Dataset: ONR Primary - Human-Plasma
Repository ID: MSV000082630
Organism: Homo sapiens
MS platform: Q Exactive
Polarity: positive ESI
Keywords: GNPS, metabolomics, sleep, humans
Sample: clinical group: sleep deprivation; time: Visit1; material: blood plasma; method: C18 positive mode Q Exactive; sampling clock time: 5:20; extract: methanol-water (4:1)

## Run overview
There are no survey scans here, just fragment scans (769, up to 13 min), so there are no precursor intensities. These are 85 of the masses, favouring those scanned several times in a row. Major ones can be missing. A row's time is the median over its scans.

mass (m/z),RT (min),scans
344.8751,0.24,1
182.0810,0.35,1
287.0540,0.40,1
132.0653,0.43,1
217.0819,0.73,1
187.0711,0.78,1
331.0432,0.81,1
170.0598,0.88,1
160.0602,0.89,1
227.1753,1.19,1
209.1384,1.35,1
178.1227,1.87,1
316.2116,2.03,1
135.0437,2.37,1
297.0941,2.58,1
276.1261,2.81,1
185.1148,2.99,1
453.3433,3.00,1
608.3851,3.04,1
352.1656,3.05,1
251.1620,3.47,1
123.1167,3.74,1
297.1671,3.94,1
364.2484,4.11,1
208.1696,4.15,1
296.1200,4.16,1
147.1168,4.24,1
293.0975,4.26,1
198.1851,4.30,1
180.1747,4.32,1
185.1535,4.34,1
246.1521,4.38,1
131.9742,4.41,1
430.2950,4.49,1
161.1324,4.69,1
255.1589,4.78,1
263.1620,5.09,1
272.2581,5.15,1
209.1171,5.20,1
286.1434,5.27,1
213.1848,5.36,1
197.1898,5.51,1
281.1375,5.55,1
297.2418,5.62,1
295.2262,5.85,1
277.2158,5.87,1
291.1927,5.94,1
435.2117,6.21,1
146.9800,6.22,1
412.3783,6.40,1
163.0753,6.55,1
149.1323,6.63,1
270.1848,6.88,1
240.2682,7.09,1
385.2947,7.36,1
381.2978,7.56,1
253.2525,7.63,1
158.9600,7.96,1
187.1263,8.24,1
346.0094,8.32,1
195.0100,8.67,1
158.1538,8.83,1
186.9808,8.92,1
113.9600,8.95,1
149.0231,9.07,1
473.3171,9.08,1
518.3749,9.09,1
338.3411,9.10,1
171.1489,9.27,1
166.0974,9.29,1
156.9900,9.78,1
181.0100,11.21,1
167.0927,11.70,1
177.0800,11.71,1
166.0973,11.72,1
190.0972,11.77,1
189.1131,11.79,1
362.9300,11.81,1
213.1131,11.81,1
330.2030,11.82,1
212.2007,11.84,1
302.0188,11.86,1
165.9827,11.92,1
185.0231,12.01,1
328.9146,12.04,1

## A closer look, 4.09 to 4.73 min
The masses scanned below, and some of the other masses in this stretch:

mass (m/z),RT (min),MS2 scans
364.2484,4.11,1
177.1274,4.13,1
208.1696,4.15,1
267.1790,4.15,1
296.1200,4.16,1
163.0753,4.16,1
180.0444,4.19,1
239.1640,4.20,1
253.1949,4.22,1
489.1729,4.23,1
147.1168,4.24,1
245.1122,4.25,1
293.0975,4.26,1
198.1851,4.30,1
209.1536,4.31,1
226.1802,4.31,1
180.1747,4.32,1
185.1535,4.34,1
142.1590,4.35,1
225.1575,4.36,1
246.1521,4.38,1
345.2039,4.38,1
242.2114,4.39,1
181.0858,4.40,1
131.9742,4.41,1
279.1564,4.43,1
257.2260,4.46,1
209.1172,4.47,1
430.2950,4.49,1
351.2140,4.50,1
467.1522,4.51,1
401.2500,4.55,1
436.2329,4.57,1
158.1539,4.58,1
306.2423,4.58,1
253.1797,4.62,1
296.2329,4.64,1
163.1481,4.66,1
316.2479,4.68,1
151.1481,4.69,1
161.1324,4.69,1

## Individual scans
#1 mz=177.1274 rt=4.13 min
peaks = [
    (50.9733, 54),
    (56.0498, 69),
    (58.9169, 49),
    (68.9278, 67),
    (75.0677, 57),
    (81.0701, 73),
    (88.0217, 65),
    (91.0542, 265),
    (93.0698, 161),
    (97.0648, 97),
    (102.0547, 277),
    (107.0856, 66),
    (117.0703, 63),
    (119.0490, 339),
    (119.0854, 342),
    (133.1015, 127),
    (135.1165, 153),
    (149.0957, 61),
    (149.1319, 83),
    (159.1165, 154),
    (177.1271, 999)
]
The ion is C12H17O+.

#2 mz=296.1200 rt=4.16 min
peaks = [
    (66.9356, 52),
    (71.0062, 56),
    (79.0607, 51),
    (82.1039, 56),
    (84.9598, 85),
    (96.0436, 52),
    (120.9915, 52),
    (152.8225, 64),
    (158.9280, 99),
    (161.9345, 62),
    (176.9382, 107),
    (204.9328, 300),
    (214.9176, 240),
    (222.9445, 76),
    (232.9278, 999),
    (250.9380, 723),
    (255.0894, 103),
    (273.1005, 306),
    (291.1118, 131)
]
Best ion formula, uncertain: C17H18N3S+. A better scan would help confirm this. Much of the strong signal is not assigned to this ion.

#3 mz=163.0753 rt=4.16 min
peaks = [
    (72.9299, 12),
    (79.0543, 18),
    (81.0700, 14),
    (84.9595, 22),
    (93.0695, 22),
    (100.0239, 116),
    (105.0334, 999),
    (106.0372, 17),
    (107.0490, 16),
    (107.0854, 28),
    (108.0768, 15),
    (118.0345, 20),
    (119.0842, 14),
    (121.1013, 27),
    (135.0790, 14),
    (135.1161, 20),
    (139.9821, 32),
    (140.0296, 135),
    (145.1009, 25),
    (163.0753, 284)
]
The ion is C10H11O2+.
Ranked candidates:
3-hydroxypropyl benzoate, O=C(OCCCO)c1ccccc1 as [M+H-H2O]+ 5%
Benzoylacetone, CC(=O)CC(=O)c1ccccc1 as [M+H]+ 5%
Allyl benzoate, C=CCOC(=O)c1ccccc1 as [M+H]+ 4%
something else 86%

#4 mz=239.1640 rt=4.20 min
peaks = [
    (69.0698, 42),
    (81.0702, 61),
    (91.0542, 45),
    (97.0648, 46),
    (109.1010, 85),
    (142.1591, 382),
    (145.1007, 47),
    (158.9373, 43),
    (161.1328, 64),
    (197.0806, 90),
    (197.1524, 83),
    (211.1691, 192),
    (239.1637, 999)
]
Losses from the precursor: CO to 211.1691, C2H2O to 197.1524. The ion is C14H23O3+. A better scan would help confirm this.

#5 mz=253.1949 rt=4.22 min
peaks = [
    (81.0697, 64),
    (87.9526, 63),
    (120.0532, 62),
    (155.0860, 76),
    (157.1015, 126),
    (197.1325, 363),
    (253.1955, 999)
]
The ion is C19H25+.
Ranked candidates for C19H26O [M+H-H2O]+:
CC12CCC(O)CC1=CC=C1C2=CCC2(C)CCCC12 9%
C=C1CCCC2(C)c3ccc(C(C)(C)O)cc3CCC12 (in silico) 3%
something else 88%

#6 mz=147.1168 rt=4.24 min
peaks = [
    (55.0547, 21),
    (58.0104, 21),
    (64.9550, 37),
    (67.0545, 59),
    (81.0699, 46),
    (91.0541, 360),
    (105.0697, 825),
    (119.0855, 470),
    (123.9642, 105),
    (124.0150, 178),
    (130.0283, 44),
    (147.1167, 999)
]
The ion is C11H15+.

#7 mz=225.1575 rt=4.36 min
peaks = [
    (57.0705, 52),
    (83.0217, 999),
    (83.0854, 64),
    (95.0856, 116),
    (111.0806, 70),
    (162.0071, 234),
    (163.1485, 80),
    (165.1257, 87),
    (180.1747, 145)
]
By mass alone: 83.0854 C6H11+.

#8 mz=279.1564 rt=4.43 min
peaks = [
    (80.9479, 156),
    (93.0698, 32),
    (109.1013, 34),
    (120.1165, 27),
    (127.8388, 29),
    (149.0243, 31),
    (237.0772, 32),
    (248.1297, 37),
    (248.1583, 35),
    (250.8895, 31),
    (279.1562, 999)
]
By mass alone: 109.1013 C8H13+, 93.0698 C7H9+.

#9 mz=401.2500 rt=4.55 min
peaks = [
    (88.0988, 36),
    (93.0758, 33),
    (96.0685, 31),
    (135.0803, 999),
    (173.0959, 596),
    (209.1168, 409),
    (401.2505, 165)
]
By mass alone: 135.0803 C9H11O+.

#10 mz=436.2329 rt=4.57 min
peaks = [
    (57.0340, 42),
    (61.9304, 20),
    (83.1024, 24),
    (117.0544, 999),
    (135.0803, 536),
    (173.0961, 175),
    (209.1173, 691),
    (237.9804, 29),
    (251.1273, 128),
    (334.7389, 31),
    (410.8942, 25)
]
Ion C23H34NO7+, likely [M+NH4]+ of C23H30O7; structure open. Class: Benzene and substituted derivatives.
Ranked candidates for C23H30O7 [M+NH4]+:
CC(=O)OCC(O)COc1ccc(C(C)(C)c2ccc(OCC(O)CO)cc2)cc1 (in silico) 20%
CC(=O)OC(CO)COc1ccc(C(C)(C)c2ccc(OCC(O)CO)cc2)cc1 (in silico) 4%
something else 76%

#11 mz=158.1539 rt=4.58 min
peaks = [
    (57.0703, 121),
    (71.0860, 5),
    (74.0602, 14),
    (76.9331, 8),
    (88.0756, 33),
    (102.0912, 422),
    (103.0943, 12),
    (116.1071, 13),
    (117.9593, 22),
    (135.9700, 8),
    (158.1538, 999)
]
Ion C9H20NO+, likely [M+H]+ of C9H19NO; structure open.

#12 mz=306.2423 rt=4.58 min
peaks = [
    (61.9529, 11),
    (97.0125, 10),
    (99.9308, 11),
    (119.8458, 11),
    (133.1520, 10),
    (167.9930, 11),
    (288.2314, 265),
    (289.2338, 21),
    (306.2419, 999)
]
The ion is C19H32NO2+.

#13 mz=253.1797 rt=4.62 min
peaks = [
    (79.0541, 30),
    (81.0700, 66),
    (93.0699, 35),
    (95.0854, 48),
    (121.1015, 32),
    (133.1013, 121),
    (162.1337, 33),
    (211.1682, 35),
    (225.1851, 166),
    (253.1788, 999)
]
The ion is C15H25O3+.

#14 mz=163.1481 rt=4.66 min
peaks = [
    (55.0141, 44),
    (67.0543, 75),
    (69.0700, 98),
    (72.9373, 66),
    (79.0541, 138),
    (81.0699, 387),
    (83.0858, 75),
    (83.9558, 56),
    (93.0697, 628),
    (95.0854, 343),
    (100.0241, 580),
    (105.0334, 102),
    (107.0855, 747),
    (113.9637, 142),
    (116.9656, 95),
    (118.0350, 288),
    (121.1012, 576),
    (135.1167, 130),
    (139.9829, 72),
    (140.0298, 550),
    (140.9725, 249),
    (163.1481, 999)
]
The ion is C12H19+.

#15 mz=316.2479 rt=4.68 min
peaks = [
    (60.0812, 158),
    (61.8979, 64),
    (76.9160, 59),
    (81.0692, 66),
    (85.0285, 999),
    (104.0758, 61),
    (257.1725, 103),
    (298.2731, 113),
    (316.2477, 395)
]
The ion is C17H34NO4+. Class: Fatty Acyls.

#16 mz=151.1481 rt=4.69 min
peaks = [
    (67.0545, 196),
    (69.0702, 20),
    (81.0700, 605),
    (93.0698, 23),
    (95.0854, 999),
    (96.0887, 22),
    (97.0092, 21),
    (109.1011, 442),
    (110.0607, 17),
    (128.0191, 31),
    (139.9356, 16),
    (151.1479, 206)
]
The ion is C11H19+.

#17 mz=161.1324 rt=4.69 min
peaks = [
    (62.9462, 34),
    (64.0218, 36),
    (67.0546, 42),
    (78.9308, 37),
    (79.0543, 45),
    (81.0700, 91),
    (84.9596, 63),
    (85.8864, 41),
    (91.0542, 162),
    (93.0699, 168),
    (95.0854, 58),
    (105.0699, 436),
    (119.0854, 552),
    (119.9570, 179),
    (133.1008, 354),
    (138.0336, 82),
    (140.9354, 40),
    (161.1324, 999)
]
The ion is C12H17+.

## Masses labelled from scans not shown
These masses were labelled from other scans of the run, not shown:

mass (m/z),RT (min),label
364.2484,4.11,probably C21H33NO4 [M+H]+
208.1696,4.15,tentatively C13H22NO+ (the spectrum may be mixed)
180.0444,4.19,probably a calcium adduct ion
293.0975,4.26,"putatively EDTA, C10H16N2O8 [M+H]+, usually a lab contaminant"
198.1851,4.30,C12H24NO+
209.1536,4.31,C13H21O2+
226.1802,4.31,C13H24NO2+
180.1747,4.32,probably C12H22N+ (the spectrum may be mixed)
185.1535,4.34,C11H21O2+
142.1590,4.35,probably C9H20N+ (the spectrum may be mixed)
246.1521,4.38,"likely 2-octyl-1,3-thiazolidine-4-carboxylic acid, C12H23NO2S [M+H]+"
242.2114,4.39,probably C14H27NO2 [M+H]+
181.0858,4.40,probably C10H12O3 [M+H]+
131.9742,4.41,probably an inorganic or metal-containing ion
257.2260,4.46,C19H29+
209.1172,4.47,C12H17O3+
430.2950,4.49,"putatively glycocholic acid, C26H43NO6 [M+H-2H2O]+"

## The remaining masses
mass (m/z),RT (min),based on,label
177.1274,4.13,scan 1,C12H17O+
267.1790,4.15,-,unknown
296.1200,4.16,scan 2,tentatively C17H18N3S+ (the spectrum may be mixed)
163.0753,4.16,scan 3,C10H11O2+
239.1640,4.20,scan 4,probably C14H23O3+
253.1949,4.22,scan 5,C19H25+
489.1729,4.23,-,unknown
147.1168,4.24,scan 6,C11H15+
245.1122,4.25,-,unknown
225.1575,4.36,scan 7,unknown
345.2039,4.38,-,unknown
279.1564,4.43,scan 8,unknown
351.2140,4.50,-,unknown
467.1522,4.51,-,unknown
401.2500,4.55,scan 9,unknown
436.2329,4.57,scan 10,probably C23H30O7 [M+NH4]+
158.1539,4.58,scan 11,probably C9H19NO [M+H]+
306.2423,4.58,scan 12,C19H32NO2+
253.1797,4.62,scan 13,C15H25O3+
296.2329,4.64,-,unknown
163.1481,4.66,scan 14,C12H19+
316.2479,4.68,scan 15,C17H34NO4+
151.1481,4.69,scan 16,C11H19+
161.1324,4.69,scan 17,C12H17+